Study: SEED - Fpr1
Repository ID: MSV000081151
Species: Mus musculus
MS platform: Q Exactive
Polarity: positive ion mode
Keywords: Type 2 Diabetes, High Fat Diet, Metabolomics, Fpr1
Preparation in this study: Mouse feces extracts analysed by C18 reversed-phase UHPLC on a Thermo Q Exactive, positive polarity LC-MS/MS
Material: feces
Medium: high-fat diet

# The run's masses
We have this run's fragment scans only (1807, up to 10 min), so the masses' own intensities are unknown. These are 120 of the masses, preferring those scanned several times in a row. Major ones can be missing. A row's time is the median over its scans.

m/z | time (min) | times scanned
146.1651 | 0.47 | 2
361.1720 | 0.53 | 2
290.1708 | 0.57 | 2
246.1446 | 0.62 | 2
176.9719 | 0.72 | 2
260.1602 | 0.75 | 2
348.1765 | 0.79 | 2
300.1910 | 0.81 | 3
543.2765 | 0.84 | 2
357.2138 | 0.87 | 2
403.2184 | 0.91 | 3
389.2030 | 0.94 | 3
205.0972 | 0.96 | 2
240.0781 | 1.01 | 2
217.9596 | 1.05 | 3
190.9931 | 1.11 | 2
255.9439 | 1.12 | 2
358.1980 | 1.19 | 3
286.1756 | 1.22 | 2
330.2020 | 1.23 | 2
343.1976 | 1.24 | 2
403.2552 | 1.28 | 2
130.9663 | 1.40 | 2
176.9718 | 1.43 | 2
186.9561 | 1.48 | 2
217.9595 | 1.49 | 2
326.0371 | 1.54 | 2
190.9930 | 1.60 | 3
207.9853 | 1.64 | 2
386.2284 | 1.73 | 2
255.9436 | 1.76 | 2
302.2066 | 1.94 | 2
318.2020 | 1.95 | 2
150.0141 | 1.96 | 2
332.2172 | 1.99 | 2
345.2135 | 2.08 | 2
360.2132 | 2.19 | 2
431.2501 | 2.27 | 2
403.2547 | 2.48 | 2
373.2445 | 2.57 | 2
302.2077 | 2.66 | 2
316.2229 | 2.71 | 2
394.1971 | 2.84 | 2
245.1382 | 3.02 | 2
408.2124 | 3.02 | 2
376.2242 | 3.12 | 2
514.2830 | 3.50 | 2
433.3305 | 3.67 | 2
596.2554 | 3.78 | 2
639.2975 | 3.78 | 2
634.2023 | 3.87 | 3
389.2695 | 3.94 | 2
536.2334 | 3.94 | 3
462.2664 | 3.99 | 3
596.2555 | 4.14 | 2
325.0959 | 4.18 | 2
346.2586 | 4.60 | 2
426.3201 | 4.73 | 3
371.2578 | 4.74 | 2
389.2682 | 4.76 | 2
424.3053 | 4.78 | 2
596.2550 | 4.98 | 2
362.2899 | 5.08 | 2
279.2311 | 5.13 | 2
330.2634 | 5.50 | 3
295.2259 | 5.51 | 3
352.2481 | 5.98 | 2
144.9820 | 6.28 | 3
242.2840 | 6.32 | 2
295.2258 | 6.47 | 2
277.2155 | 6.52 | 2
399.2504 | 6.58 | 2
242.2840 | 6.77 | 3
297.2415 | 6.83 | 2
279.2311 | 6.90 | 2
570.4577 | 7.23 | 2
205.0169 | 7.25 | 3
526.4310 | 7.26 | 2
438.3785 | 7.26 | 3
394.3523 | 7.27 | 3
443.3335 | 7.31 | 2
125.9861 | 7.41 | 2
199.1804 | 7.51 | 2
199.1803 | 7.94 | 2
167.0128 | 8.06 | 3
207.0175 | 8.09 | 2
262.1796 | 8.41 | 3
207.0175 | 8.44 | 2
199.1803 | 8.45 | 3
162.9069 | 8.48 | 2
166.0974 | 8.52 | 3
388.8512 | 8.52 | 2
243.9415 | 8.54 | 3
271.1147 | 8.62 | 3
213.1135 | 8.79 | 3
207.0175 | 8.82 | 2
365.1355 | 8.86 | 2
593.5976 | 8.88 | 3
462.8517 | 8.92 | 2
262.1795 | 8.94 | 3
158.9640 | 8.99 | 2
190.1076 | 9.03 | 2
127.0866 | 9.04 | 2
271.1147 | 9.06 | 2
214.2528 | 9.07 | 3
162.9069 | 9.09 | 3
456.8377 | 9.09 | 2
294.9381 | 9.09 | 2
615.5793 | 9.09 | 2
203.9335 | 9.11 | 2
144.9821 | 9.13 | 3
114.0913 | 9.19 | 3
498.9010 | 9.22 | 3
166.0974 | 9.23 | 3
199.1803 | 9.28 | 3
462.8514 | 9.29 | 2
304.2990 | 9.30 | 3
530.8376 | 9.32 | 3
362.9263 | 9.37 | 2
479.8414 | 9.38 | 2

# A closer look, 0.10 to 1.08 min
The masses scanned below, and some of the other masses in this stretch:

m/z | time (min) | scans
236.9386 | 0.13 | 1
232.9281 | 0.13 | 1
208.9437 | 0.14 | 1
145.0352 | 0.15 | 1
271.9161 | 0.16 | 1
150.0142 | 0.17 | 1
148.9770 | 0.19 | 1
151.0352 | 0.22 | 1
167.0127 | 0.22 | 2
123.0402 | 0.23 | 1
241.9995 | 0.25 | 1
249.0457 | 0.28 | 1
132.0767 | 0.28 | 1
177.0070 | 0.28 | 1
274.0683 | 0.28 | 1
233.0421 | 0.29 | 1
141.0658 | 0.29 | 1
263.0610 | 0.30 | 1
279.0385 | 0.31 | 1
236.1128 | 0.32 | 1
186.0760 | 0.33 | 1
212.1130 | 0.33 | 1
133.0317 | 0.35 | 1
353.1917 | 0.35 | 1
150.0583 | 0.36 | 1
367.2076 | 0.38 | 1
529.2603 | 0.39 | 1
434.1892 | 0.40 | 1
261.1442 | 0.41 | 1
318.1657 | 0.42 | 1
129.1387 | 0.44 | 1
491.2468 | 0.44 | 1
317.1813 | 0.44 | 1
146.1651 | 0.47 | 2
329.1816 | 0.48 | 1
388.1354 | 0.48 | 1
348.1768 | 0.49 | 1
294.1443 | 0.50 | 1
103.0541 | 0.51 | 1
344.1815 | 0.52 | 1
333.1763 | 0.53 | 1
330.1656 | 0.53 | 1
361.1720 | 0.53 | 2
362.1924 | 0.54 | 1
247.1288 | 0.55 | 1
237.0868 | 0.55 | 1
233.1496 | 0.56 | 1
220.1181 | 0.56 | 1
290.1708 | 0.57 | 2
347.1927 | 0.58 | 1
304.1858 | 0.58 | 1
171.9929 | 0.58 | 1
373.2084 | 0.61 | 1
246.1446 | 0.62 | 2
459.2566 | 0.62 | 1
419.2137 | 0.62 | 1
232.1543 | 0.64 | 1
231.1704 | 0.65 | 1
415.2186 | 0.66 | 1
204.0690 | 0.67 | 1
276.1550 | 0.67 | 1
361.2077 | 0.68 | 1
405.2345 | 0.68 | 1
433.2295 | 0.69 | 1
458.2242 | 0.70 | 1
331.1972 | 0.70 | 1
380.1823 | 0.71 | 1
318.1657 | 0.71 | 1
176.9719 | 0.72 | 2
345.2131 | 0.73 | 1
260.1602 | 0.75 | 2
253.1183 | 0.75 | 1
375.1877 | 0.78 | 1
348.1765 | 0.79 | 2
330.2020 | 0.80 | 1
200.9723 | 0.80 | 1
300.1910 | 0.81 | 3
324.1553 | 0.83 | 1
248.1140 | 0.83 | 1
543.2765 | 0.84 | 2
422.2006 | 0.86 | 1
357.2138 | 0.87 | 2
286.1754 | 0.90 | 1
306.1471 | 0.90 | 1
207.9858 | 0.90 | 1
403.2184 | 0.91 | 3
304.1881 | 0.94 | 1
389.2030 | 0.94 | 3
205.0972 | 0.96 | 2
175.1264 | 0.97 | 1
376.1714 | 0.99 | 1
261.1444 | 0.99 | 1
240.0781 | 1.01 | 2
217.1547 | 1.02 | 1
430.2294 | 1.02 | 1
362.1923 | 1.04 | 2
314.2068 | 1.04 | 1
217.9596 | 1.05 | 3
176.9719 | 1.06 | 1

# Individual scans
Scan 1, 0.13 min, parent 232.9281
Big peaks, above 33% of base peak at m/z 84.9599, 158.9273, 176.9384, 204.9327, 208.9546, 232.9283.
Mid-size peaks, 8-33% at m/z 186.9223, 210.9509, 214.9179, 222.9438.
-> Reads as inorganic or metal-containing ion. Confidence 0.80.

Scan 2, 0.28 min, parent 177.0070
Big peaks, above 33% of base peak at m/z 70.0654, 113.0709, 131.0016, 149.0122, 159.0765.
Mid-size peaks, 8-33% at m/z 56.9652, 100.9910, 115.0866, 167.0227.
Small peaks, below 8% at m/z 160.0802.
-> Reads as metal adduct ion. Confidence 0.65.

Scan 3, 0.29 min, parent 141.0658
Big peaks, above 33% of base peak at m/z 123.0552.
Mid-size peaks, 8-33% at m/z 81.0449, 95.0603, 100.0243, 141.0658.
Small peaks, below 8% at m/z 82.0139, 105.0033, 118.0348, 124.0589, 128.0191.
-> [M+H]+ of C6H8N2O2, probably imidazole propionate, O=C(O)CCc1c[nH]cn1. Confidence 0.73. Likely class: Azoles.
Chance of each structure for C6H8N2O2 [M+H]+: imidazole propionate, O=C(O)CCc1c[nH]cn1, p=0.73 | 2-(1,2-dihydropyrazin-2-yl)acetic acid, O=C(O)CC1C=NC=CN1, p=0.09 | none of these, p=0.18
Assigned peaks: 81.0449 = C4H5N2+ (piece *Cc1c[nH]cn1) | 95.0603 = C5H7N2+ (CH2O2 lost) | 123.0552 = C6H7N2O+ (H2O lost) | 141.0658 = precursor

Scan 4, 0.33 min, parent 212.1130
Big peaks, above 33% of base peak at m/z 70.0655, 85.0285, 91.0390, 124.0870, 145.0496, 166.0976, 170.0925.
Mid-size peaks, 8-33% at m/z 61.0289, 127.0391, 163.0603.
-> Composition C7H18NO6+; not identified further. A better scan would help confirm this. Confidence 0.96.
Assigned peaks: 61.0289 = C2H5O2+ | 85.0285 = C4H5O2+ | 91.0390 = C3H7O3+ | 127.0391 = C6H7O3+ | 145.0496 = C6H9O4+ | 163.0603 = C6H11O5+

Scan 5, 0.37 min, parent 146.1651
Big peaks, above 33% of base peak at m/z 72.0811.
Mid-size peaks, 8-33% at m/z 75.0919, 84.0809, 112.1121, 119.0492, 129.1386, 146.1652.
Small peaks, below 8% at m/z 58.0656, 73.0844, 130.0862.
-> Putatively spermidine (C7H19N3, [M+H]+): NCCCCNCCCN. (Organic nitrogen compounds > Organonitrogen compounds).
Assigned peaks: 58.0656 = C3H8N+ (C4H12N2 lost) | 72.0811 = C4H10N+ (piece *CCCCN) | 75.0919 = C3H11N2+ (C4H9N lost) | 129.1386 = C7H17N2+ (NH3 lost) | 146.1652 = precursor

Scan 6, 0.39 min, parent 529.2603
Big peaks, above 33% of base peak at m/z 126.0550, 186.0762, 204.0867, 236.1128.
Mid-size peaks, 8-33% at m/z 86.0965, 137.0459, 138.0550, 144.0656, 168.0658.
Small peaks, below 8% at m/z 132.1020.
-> Fragments with one fitting formula: 168.0658 C8H10NO3+, 144.0656 C6H10NO3+, 138.0550 C7H8NO2+, 132.1020 C6H14NO2+, 126.0550 C6H8NO2+, 86.0965 C5H12N+. No formula scored well. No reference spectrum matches.

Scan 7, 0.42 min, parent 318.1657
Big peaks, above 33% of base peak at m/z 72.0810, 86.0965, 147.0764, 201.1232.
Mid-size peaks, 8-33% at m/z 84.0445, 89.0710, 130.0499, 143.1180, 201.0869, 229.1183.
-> C13H24N3O6+; most likely C13H23N3O6 as [M+H]+. No structure assigned. Confidence 0.97.
Assigned peaks: 72.0810 = C4H10N+ | 84.0445 = C4H6NO+ | 86.0965 = C5H12N+ | 89.0710 = C3H9N2O+ | 130.0499 = C5H8NO3+ | 143.1180 = C7H15N2O+ | 147.0764 = C5H11N2O3+ | 201.0869 = C8H13N2O4+ | 201.1232 = C9H17N2O3+ | 229.1183 = C10H17N2O4+ (C3H7NO2 lost)

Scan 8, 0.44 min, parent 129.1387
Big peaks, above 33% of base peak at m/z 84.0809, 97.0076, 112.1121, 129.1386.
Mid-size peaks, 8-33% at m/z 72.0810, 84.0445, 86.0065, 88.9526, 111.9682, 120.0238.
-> Elutes with scan 5, and the two masses fit one molecule, C7H19N3, as [M+H]+ there and [M+H-NH3]+ here. That would make the ion C7H17N2+.

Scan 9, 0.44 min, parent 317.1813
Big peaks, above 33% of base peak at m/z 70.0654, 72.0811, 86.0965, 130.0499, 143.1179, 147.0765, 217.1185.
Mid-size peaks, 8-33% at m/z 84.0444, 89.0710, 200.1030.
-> C13H25N4O5+; most likely C13H24N4O5 as [M+H]+. No structure assigned. Confidence 0.95.
Assigned peaks: 70.0654 = C4H8N+ | 72.0811 = C4H10N+ | 84.0444 = C4H6NO+ | 86.0965 = C5H12N+ | 89.0710 = C3H9N2O+ | 130.0499 = C5H8NO3+ | 143.1179 = C7H15N2O+ | 147.0765 = C5H11N2O3+ | 200.1030 = C8H14N3O3+ | 217.1185 = C9H17N2O4+

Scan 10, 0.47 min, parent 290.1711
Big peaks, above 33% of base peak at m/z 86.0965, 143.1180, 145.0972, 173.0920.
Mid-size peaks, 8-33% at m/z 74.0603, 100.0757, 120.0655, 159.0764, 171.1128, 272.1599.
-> C12H24N3O5+; most likely C12H23N3O5 as [M+H]+. No structure assigned. Confidence 0.97.
Assigned peaks: 74.0603 = C3H8NO+ | 86.0965 = C5H12N+ | 100.0757 = C5H10NO+ | 120.0655 = C4H10NO3+ | 143.1180 = C7H15N2O+ | 145.0972 = C6H13N2O2+ | 159.0764 = C6H11N2O3+ | 171.1128 = C8H15N2O2+ | 173.0920 = C7H13N2O3+ | 272.1599 = C12H22N3O4+ (H2O lost)

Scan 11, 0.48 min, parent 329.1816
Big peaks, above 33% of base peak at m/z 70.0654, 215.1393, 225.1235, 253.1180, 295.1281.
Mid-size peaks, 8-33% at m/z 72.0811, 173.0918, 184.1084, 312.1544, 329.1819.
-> Likely Asn-Pro-Val, CC(C)C(NC(=O)C1CCCN1C(=O)C(N)CC(N)=O)C(=O)O or a close isomer (C14H24N4O5, [M+H]+). Confidence 0.70.
Assigned peaks: 70.0654 = C4H8N+ | 72.0811 = C4H10N+ | 173.0918 = C7H13N2O3+ | 184.1084 = C8H14N3O2+ | 215.1393 = C10H19N2O3+ | 225.1235 = C11H17N2O3+ | 253.1180 = C12H17N2O4+ (C2H8N2O lost) | 312.1544 = C14H22N3O5+ (NH3 lost) | 329.1819 = precursor

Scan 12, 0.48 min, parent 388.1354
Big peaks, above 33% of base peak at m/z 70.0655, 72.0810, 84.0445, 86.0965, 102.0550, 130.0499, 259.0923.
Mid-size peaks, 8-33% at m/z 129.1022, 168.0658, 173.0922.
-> Best ion formula, uncertain: C15H22N3O9+. Confidence 0.51.
Assigned peaks: 70.0655 = C4H8N+ | 72.0810 = C4H10N+ | 84.0445 = C4H6NO+ | 86.0965 = C5H12N+ | 102.0550 = C4H8NO2+ | 129.1022 = C6H13N2O+ | 130.0499 = C5H8NO3+ | 168.0658 = C8H10NO3+ | 173.0922 = C7H13N2O3+ | 259.0923 = C10H15N2O6+

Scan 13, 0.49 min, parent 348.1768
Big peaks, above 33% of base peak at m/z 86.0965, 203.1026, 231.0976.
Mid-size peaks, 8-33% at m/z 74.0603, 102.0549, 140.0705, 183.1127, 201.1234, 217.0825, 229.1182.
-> C14H26N3O7+; most likely C14H25N3O7 as [M+H]+. No structure assigned. Confidence 0.97. Likely class: Polypeptides.
Chance of each structure for C14H25N3O7 [M+H]+: Leu-Ser-Glu, CC(C)CC(N)C(=O)NC(CO)C(=O)NC(CCC(=O)O)C(=O)O, p=0.14 | none of these, p=0.86
Assigned peaks: 74.0603 = C3H8NO+ | 86.0965 = C5H12N+ | 102.0549 = C4H8NO2+ | 140.0705 = C7H10NO2+ | 183.1127 = C9H15N2O2+ | 201.1234 = C9H17N2O3+ | 203.1026 = C8H15N2O4+ | 217.0825 = C8H13N2O5+ | 229.1182 = C10H17N2O4+ | 231.0976 = C9H15N2O5+

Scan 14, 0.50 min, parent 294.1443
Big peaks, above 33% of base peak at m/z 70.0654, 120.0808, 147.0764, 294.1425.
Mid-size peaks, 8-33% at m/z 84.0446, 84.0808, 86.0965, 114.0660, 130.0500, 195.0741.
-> C14H19N3O4, [M+H]+: Phe-Gln or an isomer (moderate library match). NC(=O)CCC(NC(=O)C(N)Cc1ccccc1)C(=O)O. (Organic acids and derivatives / Carboxylic acids and derivatives).
Assigned peaks: 84.0446 = C4H6NO+ | 84.0808 = C5H10N+ | 86.0965 = C5H12N+ | 120.0808 = C8H10N+ | 130.0500 = C5H8NO3+ | 147.0764 = C5H11N2O3+ | 294.1425 = precursor

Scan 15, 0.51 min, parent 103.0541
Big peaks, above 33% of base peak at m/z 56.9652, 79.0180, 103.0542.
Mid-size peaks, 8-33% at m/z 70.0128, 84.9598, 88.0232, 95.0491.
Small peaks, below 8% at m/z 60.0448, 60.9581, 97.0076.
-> Composition C8H7+; not identified further. May be an in-source fragment. Some main peaks are unassigned, so the spectrum may be mixed.

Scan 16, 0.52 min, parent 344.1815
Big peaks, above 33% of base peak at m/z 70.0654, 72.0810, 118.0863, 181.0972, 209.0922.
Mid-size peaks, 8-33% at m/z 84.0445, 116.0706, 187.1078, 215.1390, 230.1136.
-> C15H26N3O6+; most likely C15H25N3O6 as [M+H]+. No structure assigned. Confidence 0.97.
Chance of each structure for C15H25N3O6 [M+H]+: Glu-Pro-Val, CC(C)C(NC(=O)C1CCCN1C(=O)C(N)CCC(=O)O)C(=O)O, p=0.25 | Glu-Val-Pro, CC(C)C(NC(=O)C(N)CCC(=O)O)C(=O)N1CCCC1C(=O)O, p=0.12 | none of these, p=0.63
Assigned peaks: 70.0654 = C4H8N+ | 72.0810 = C4H10N+ | 84.0445 = C4H6NO+ | 116.0706 = C5H10NO2+ | 118.0863 = C5H12NO2+ | 181.0972 = C9H13N2O2+ | 187.1078 = C8H15N2O3+ | 209.0922 = C10H13N2O3+ | 215.1390 = C10H19N2O3+ | 230.1136 = C9H16N3O4+

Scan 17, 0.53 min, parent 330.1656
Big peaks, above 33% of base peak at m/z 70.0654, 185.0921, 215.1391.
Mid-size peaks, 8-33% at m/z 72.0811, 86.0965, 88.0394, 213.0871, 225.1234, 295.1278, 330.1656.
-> Comes out with scan 13, and the two masses fit one molecule, C14H25N3O7, as [M+H]+ there and [M+H-H2O]+ here. From this scan alone: Tentatively Asp-Pro-Val, CC(C)C(NC(=O)C1CCCN1C(=O)C(N)CC(=O)O)C(=O)O or a related isomer (C14H23N3O6, [M+H]+). Confidence 0.67. Likely class: Carboxylic acids and derivatives.
Assigned peaks: 70.0654 = C4H8N+ | 72.0811 = C4H10N+ | 86.0965 = C5H12N+ | 88.0394 = C3H6NO2+ | 185.0921 = C8H13N2O3+ | 213.0871 = C9H13N2O4+ | 215.1391 = C10H19N2O3+ | 225.1234 = C11H17N2O3+ | 295.1278 = C14H19N2O5+ (H2O + NH3 lost) | 330.1656 = precursor

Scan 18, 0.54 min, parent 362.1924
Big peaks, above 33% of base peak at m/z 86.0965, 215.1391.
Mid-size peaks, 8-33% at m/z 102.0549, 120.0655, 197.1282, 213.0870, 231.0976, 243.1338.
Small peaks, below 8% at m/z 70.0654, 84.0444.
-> C15H28N3O7+; most likely C15H27N3O7 as [M+H]+. No structure assigned. Confidence 1.00. Likely class: Polypeptides.
Chance of each structure for C15H27N3O7 [M+H]+: Ile-Glu-Thr, CCC(C)C(N)C(=O)NC(CCC(=O)O)C(=O)NC(C(=O)O)C(C)O, p=0.25 | Leu-Glu-Thr, CC(C)CC(N)C(=O)NC(CCC(=O)O)C(=O)NC(C(=O)O)C(C)O, p=0.05 | none of these, p=0.70
Assigned peaks: 70.0654 = C4H8N+ | 84.0444 = C4H6NO+ | 86.0965 = C5H12N+ | 102.0549 = C4H8NO2+ | 120.0655 = C4H10NO3+ | 197.1282 = C10H17N2O2+ | 213.0870 = C9H13N2O4+ | 215.1391 = C10H19N2O3+ | 231.0976 = C9H15N2O5+ | 243.1338 = C11H19N2O4+

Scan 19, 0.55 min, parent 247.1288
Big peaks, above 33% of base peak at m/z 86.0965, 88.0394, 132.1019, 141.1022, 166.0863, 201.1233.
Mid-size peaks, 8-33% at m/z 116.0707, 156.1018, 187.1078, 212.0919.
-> Neutral formula C10H18N2O5 ([M+H]+); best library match aspartylleucine, SMILES CC(C)CC(NC(=O)C(N)CC(=O)O)C(=O)O. No standard was run, so an isomer is possible. Class: Organic acids and derivatives > Carboxylic acids and derivatives.
Assigned peaks: 86.0965 = C5H12N+ | 88.0394 = C3H6NO2+ | 116.0707 = C5H10NO2+ | 132.1019 = C6H14NO2+ | 141.1022 = C7H13N2O+ | 156.1018 = C8H14NO2+ (C2H5NO3 lost) | 166.0863 = C9H12NO2+ | 187.1078 = C8H15N2O3+ (C2H4O2 lost) | 201.1233 = C9H17N2O3+ (CH2O2 lost) | 212.0919 = C10H14NO4+ (H2O + NH3 lost)

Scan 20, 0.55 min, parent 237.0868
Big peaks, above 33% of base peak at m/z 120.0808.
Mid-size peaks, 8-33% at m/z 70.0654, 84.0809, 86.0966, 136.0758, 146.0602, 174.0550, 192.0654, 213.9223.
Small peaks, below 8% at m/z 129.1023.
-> [M+H]+ of C11H12N2O4, probably Formylkynurenine, NC(CC(=O)c1ccccc1NC=O)C(=O)O. Confidence 0.77.
Chance of each structure for C11H12N2O4 [M+H]+: Formylkynurenine, NC(CC(=O)c1ccccc1NC=O)C(=O)O, p=0.77 | 4-(2-aminophenyl)-2-formamido-4-oxobutanoic acid, Nc1ccccc1C(=O)CC(NC=O)C(=O)O, p=0.05 | none of these, p=0.18
Assigned peaks: 70.0654 = C4H8N+ | 84.0809 = C5H10N+ | 120.0808 = C8H10N+ | 136.0758 = C8H10NO+ | 146.0602 = C9H8NO+ (C2H5NO3 lost) | 174.0550 = C10H8NO2+ (CH5NO2 lost) | 192.0654 = C10H10NO3+ (CH3NO lost)

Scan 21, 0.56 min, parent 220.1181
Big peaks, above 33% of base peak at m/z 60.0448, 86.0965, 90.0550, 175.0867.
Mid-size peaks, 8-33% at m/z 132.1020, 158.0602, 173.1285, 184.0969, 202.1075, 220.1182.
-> [M+H]+ of C9H17NO5, probably pantothenic acid, CC(C)(CO)C(O)C(=O)NCCC(=O)O. Confidence 0.85. Likely class: Organooxygen compounds.
Chance of each structure for C9H17NO5 [M+H]+: pantothenic acid, CC(C)(CO)C(O)C(=O)NCCC(=O)O, p=0.85 | none of these, p=0.15
Assigned peaks: 60.0448 = C2H6NO+ | 86.0965 = C5H12N+ | 90.0550 = C3H8NO2+ | 132.1020 = C6H14NO2+ (C3H4O3 lost) | 184.0969 = C9H14NO3+ (2 H2O lost) | 202.1075 = C9H16NO4+ (H2O lost) | 220.1182 = precursor

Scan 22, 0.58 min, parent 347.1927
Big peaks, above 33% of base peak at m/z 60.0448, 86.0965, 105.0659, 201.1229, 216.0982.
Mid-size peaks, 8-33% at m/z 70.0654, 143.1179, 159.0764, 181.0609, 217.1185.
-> Elutes with scan 17, and together they fit one molecule, C14H23N3O6, as [M+H]+ there and [M+NH4]+ here. So this ion is probably C14H27N4O6+.
Assigned peaks: 60.0448 = C2H6NO+ | 70.0654 = C4H8N+ | 86.0965 = C5H12N+ | 105.0659 = C3H9N2O2+ | 143.1179 = C7H15N2O+ | 159.0764 = C6H11N2O3+ | 181.0609 = C8H9N2O3+ | 201.1229 = C9H17N2O3+ | 216.0982 = C8H14N3O4+ | 217.1185 = C9H17N2O4+

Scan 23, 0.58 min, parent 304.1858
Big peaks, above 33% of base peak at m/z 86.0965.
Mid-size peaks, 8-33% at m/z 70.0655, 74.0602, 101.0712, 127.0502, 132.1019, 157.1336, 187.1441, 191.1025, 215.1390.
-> C13H26N3O5+; most likely C13H25N3O5 as [M+H]+. No structure assigned. Confidence 0.97. Likely class: Polypeptides.
Chance of each structure for C13H25N3O5 [M+H]+: Ile-Thr-Ala, CCC(C)C(N)C(=O)NC(C(=O)NC(C)C(=O)O)C(C)O, p=0.45 | Leu-Thr-Ala, CC(C)CC(N)C(=O)NC(C(=O)NC(C)C(=O)O)C(C)O, p=0.06 | none of these, p=0.49
Assigned peaks: 70.0655 = C4H8N+ | 74.0602 = C3H8NO+ | 86.0965 = C5H12N+ | 101.0712 = C4H9N2O+ | 127.0502 = C5H7N2O2+ | 132.1019 = C6H14NO2+ | 157.1336 = C8H17N2O+ | 187.1441 = C9H19N2O2+ | 191.1025 = C7H15N2O4+ | 215.1390 = C10H19N2O3+ (C3H7NO2 lost)

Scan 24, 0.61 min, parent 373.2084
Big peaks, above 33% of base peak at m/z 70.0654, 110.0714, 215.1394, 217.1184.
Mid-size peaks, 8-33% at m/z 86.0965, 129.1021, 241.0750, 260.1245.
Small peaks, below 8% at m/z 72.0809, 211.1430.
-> C16H29N4O6+; most likely C16H28N4O6 as [M+H]+. No structure assigned. Confidence 0.93. Likely class: Polypeptides.
Chance of each structure for C16H28N4O6 [M+H]+: CC(NC(=O)C(N)CO)C(=O)N1CCCC1C(=O)NC(C(=O)O)C(C)C (in silico), p=0.06 | CC(N)C(=O)NC(CO)C(=O)N1CCCC1C(=O)NC(C(=O)O)C(C)C (in silico), p=0.06 | none of these, p=0.88
Assigned peaks: 70.0654 = C4H8N+ | 72.0809 = C4H10N+ | 86.0965 = C5H12N+ | 110.0714 = C5H8N3+ | 129.1021 = C6H13N2O+ | 215.1394 = C10H19N2O3+ | 217.1184 = C9H17N2O4+ | 260.1245 = C10H18N3O5+

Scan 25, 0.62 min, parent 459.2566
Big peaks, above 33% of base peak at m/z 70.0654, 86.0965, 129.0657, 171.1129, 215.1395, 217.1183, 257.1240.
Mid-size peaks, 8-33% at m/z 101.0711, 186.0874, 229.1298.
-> Fragments with one fitting formula: 171.1129 C8H15N2O2+, 129.0657 C5H9N2O2+, 101.0711 C4H9N2O+, 86.0965 C5H12N+, 70.0654 C4H8N+. Commonly read as 86.0965 (leucine or isoleucine immonium), 70.0654 (proline immonium), though other structures fit. Candidate ion formulas, none certain: C19H35N6O7+ 0.23. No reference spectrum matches.

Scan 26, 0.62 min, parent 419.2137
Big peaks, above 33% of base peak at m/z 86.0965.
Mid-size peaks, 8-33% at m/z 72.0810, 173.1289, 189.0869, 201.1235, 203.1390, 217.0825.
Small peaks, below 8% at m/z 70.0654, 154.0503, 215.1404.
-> C17H31N4O8+; most likely C17H30N4O8 as [M+H]+. No structure assigned. Confidence 0.96. Likely class: Polypeptides.
Assigned peaks: 70.0654 = C4H8N+ | 72.0810 = C4H10N+ | 86.0965 = C5H12N+ | 154.0503 = C7H8NO3+ | 173.1289 = C8H17N2O2+ | 189.0869 = C7H13N2O4+ | 201.1235 = C9H17N2O3+ | 203.1390 = C9H19N2O3+ | 217.0825 = C8H13N2O5+

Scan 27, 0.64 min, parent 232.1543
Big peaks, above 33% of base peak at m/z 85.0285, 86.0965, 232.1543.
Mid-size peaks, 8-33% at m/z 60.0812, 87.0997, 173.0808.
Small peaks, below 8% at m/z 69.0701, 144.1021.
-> Lipid: CAR 4:0 (C11H21NO4, [M+H]+).
Assigned peaks: 60.0812 = C3H10N+ | 69.0701 = C5H9+ | 85.0285 = C4H5O2+ | 86.0965 = C5H12N+ | 173.0808 = C8H13O4+ (C3H9N lost) | 232.1543 = precursor

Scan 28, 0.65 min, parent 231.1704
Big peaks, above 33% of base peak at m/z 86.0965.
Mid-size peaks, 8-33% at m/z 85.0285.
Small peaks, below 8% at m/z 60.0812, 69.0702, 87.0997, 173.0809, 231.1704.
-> C11H23N2O3+; most likely C11H22N2O3 as [M+H]+. No structure assigned. Confidence 0.95. Likely class: Carboxylic acids and derivatives.
Chance of each structure for C11H22N2O3 [M+H]+: H-Ile-Val-OH, CCC(C)C(N)C(=O)NC(C(=O)O)C(C)C, p=0.11 | Leucylvaline, CC(C)CC(N)C(=O)NC(C(=O)O)C(C)C, p=0.05 | none of these, p=0.84
Assigned peaks: 69.0702 = C5H9+ | 85.0285 = C4H5O2+ | 86.0965 = C5H12N+ | 231.1704 = precursor

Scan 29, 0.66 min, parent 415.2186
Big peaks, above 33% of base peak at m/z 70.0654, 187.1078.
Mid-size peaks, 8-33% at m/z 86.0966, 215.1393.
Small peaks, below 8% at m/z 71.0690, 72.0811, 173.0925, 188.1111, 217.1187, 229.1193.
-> C18H31N4O7+; most likely C18H30N4O7 as [M+H]+. No structure assigned. Confidence 0.95.
Assigned peaks: 70.0654 = C4H8N+ | 86.0966 = C5H12N+ | 173.0925 = C7H13N2O3+ | 187.1078 = C8H15N2O3+ | 215.1393 = C10H19N2O3+ | 217.1187 = C9H17N2O4+

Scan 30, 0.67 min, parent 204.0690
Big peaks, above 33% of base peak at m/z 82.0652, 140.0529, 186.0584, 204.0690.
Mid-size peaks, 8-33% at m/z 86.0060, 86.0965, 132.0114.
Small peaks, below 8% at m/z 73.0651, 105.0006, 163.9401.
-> Composition C8H14NO3S+; not identified further. Confidence 0.93. Likely class: Carboxylic acids and derivatives.
Assigned peaks: 73.0651 = C4H9O+ | 82.0652 = C5H8N+ | 86.0060 = C3H4NS+ | 86.0965 = C5H12N+ | 105.0006 = C3H5O2S+ (C5H9NO lost) | 132.0114 = C4H6NO2S+ (C4H8O lost) | 140.0529 = C7H10NS+ (CH2O2 + H2O lost) | 186.0584 = C8H12NO2S+ (H2O lost) | 204.0690 = precursor

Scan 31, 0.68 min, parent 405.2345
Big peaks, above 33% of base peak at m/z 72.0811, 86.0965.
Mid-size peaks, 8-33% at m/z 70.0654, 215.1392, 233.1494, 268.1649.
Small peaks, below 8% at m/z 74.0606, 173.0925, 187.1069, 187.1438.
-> C17H33N4O7+; most likely C17H32N4O7 as [M+H]+. No structure assigned. Confidence 0.74.
Assigned peaks: 70.0654 = C4H8N+ | 72.0811 = C4H10N+ | 74.0606 = C3H8NO+ | 86.0965 = C5H12N+ | 173.0925 = C7H13N2O3+ | 187.1069 = C8H15N2O3+ | 187.1438 = C9H19N2O2+ | 215.1392 = C10H19N2O3+ | 233.1494 = C10H21N2O4+ | 268.1649 = C13H22N3O3+

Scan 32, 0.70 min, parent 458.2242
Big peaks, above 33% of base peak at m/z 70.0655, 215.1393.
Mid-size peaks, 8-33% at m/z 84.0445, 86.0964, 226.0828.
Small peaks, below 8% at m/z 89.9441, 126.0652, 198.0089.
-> Composition C19H32N5O8+; not identified further. Confidence 0.97.
Assigned peaks: 70.0655 = C4H8N+ | 84.0445 = C4H6NO+ | 86.0964 = C5H12N+ | 126.0652 = C5H8N3O+ | 215.1393 = C10H19N2O3+ | 226.0828 = C9H12N3O4+

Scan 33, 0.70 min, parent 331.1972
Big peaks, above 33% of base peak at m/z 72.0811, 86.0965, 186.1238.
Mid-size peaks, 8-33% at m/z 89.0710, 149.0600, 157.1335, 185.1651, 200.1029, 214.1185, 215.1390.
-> C14H27N4O5+; most likely C14H26N4O5 as [M+H]+. No structure assigned. Confidence 0.97.
Assigned peaks: 72.0811 = C4H10N+ | 86.0965 = C5H12N+ | 89.0710 = C3H9N2O+ | 149.0600 = C9H9O2+ | 157.1335 = C8H17N2O+ | 185.1651 = C10H21N2O+ | 186.1238 = C8H16N3O2+ | 200.1029 = C8H14N3O3+ | 214.1185 = C9H16N3O3+ | 215.1390 = C10H19N2O3+

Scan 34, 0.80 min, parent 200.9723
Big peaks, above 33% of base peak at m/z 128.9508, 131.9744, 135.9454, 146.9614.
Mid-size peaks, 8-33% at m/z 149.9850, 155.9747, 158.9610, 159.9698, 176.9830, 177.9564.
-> Probably not a sample metabolite as such: iron adduct ion, FeC5H7NO4+. Confidence 0.97.

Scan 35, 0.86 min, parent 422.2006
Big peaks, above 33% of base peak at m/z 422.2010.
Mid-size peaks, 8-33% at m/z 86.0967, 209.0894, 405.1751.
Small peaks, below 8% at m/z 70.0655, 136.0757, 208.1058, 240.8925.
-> Best ion formula, uncertain: C17H29N5NaO6+. Confidence 0.59.
Assigned peaks: 70.0655 = C4H8N+ | 86.0967 = C5H12N+ | 136.0757 = C8H10NO+ | 208.1058 = C8H15N3NaO2+ | 209.0894 = C8H14N2NaO3+ | 405.1751 = C17H26N4NaO6+ (NH3 lost) | 422.2010 = precursor

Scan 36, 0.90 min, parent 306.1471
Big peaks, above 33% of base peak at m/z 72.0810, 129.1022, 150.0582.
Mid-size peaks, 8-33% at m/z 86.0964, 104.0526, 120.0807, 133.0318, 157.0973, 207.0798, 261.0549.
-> Fragments with one fitting formula: 157.0973 C7H13N2O2+, 129.1022 C6H13N2O+, 120.0807 C8H10N+, 86.0964 C5H12N+, 72.0810 C4H10N+. Candidate ion formulas, none certain: C12H24N3O4S+ 0.08. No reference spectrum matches. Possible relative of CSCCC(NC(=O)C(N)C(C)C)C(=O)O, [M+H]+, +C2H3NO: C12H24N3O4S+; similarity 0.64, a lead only.

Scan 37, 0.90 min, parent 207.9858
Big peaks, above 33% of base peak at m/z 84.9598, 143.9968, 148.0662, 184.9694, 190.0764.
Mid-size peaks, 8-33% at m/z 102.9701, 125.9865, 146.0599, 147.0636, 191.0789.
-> Probably not a sample metabolite as such: calcium adduct ion, CaC6H6N3OS+. Confidence 0.53.

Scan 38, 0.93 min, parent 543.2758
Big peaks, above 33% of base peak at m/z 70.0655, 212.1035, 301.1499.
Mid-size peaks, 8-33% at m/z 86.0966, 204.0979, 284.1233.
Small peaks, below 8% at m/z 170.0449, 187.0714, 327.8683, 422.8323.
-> C23H39N6O9+; most likely C23H38N6O9 as [M+H]+. No structure assigned. Confidence 0.88.
Assigned peaks: 70.0655 = C4H8N+ | 86.0966 = C5H12N+ | 170.0449 = C7H8NO4+ | 187.0714 = C7H11N2O4+ | 204.0979 = C7H14N3O4+ | 212.1035 = C9H14N3O3+ | 284.1233 = C12H18N3O5+

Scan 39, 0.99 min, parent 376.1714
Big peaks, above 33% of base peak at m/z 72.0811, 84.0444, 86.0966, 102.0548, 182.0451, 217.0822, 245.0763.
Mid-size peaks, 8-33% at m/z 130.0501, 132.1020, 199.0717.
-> C15H26N3O8+; most likely C15H25N3O8 as [M+H]+. No structure assigned. Confidence 0.98.
Chance of each structure for C15H25N3O8 [M+H]+: Asp-Glu-Ile, CCC(C)C(NC(=O)C(CCC(=O)O)NC(=O)C(N)CC(=O)O)C(=O)O, p=0.09 | Asp-Glu-Leu, CC(C)CC(NC(=O)C(CCC(=O)O)NC(=O)C(N)CC(=O)O)C(=O)O, p=0.08 | none of these, p=0.83
Assigned peaks: 72.0811 = C4H10N+ | 84.0444 = C4H6NO+ | 86.0966 = C5H12N+ | 102.0548 = C4H8NO2+ | 130.0501 = C5H8NO3+ | 132.1020 = C6H14NO2+ | 182.0451 = C8H8NO4+ | 199.0717 = C8H11N2O4+ | 217.0822 = C8H13N2O5+ | 245.0763 = C9H13N2O6+

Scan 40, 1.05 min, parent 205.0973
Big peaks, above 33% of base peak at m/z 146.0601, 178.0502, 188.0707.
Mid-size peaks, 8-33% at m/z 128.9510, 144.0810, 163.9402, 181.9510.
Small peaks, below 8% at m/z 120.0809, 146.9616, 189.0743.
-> C11H13N2O2+; most likely C11H12N2O2 as [M+H]+. No structure assigned. A better scan would help confirm this. Confidence 0.85.
Chance of each structure for C11H12N2O2 [M+H]+: Tryptophan, NC(Cc1c[nH]c2ccccc12)C(=O)O, p=0.24 | 2-(1H-indol-3-ylmethylamino)acetic acid, O=C(O)CNCc1c[nH]c2ccccc12, p=0.09 | none of these, p=0.67
Assigned peaks: 120.0809 = C8H10N+ (C3H3NO2 lost) | 144.0810 = C10H10N+ (CH3NO2 lost) | 146.0601 = C9H8NO+ (C2H5NO lost) | 188.0707 = C11H10NO2+ (NH3 lost)

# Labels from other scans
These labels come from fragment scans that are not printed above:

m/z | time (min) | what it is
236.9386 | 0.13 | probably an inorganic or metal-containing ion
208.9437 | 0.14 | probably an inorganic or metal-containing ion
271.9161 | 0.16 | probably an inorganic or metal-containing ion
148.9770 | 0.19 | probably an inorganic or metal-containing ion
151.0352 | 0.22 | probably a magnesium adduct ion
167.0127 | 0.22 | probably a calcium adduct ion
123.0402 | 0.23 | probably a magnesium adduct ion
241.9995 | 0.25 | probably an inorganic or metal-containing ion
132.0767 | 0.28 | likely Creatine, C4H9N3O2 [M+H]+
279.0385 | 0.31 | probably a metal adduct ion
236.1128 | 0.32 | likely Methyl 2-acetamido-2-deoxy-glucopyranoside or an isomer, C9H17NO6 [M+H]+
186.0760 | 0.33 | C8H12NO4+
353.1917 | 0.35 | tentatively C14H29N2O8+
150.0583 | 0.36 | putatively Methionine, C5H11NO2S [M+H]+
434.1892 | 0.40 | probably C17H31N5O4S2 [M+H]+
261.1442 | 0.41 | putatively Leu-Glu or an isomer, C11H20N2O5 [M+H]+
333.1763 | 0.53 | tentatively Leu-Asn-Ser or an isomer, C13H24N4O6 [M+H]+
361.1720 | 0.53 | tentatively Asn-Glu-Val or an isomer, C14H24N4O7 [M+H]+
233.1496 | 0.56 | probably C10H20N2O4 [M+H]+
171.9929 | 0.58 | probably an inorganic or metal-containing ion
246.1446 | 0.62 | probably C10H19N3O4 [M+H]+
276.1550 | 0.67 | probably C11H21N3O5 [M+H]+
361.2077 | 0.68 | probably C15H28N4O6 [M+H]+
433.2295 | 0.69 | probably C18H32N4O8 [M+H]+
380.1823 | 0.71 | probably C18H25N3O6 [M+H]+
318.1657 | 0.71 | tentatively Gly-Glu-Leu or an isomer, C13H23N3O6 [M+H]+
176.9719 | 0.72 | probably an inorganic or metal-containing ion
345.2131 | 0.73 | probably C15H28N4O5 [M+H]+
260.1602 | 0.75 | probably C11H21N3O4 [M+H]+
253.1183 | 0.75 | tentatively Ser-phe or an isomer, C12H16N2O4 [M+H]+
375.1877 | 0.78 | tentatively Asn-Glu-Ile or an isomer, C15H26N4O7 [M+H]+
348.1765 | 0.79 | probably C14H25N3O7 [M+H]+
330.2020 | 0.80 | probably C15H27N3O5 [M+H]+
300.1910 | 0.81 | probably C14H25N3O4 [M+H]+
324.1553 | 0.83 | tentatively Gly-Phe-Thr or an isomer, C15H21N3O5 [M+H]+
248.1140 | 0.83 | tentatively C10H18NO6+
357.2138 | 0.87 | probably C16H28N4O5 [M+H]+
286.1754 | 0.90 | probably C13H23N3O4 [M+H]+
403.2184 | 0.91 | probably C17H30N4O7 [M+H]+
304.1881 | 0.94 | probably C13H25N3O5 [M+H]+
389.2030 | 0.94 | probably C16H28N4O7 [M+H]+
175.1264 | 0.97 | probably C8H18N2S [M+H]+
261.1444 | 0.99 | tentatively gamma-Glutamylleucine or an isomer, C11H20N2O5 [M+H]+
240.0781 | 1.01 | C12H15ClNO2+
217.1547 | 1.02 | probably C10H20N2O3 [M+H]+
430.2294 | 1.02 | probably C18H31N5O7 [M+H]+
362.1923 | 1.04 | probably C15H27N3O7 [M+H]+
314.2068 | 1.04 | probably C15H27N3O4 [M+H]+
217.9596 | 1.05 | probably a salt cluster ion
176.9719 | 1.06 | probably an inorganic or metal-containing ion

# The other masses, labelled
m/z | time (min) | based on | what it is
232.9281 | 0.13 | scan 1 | probably an inorganic or metal-containing ion
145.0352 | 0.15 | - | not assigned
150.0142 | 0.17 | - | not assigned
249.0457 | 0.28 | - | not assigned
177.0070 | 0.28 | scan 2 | probably a metal adduct ion
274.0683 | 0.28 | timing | probably [M+K]+ of the molecule that gives 236.1128 (likely Methyl 2-acetamido-2-deoxy-glucopyranoside or an isomer)
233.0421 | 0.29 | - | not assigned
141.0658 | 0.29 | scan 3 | likely imidazole propionate, C6H8N2O2 [M+H]+
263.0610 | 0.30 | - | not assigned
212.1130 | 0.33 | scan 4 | probably C7H18NO6+
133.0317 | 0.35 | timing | probably [M+H-NH3]+ of the molecule that gives 150.0583 (putatively Methionine)
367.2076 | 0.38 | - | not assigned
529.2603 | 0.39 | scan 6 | not assigned
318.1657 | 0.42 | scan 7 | probably C13H23N3O6 [M+H]+
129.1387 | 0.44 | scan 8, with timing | probably [M+H-NH3]+ of the molecule that gives 146.1651 (putatively spermidine)
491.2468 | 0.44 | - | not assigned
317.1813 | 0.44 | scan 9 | probably C13H24N4O5 [M+H]+
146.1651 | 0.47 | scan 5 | putatively spermidine, C7H19N3 [M+H]+
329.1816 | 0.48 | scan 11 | likely Asn-Pro-Val or an isomer, C14H24N4O5 [M+H]+
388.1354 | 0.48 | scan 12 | tentatively C15H22N3O9+
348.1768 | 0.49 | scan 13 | probably C14H25N3O7 [M+H]+
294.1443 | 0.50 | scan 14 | tentatively Phe-Gln or an isomer, C14H19N3O4 [M+H]+
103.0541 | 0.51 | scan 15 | probably C8H7+ (the spectrum may be mixed)
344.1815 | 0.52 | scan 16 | probably C15H25N3O6 [M+H]+
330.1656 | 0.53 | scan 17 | tentatively Asp-Pro-Val or an isomer, C14H23N3O6 [M+H]+
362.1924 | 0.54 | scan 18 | probably C15H27N3O7 [M+H]+
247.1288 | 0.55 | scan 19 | putatively aspartylleucine or an isomer, C10H18N2O5 [M+H]+
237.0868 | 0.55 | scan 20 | likely Formylkynurenine, C11H12N2O4 [M+H]+
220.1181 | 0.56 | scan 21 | likely pantothenic acid, C9H17NO5 [M+H]+
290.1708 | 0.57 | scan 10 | probably C12H23N3O5 [M+H]+
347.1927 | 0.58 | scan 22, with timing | probably [M+NH4]+ of the molecule that gives 330.1656 (tentatively Asp-Pro-Val or an isomer)
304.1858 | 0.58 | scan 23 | probably C13H25N3O5 [M+H]+
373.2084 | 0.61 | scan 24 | probably C16H28N4O6 [M+H]+
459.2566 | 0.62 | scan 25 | not assigned
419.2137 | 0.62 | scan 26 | probably C17H30N4O8 [M+H]+
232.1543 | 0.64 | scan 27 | CAR 4:0, C11H21NO4 [M+H]+
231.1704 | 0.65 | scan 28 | probably C11H22N2O3 [M+H]+
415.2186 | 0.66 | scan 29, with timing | probably [M+H-H2O]+ of the molecule that gives 433.2295 (C18H32N4O8)
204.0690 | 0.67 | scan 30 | C8H14NO3S+
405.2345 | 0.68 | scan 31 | probably C17H32N4O7 [M+H]+
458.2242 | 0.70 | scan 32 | C19H32N5O8+
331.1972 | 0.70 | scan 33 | probably C14H26N4O5 [M+H]+
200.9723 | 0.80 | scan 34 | probably an iron adduct ion
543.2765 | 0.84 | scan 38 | probably C23H38N6O9 [M+H]+
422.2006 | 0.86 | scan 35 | tentatively C17H29N5NaO6+
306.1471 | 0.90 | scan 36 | not assigned
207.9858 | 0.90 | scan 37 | probably a calcium adduct ion
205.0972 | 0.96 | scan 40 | probably C11H12N2O2 [M+H]+
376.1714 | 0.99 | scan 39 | probably C15H25N3O8 [M+H]+

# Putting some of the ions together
- At 0.32 min, 2 masses probably come from one molecule, likely Methyl 2-acetamido-2-deoxy-glucopyranoside or an isomer (C9H17NO6): 236.1128 [M+H]+ and 274.0683 [M+K]+.
- At 0.36 min, 2 masses probably come from one molecule, putatively Methionine (C5H11NO2S): 150.0583 [M+H]+ and 133.0317 [M+H-NH3]+.
- At 0.47 min, 2 masses probably come from one molecule, putatively spermidine (C7H19N3): 146.1651 [M+H]+ and 129.1387 [M+H-NH3]+.
- At 0.53 min, 2 masses probably come from one molecule, tentatively Asp-Pro-Val or an isomer (C14H23N3O6): 330.1656 [M+H]+ and 347.1927 [M+NH4]+.
- At 0.69 min, 2 masses probably come from one molecule, C18H32N4O8: 433.2295 [M+H]+ and 415.2186 [M+H-H2O]+.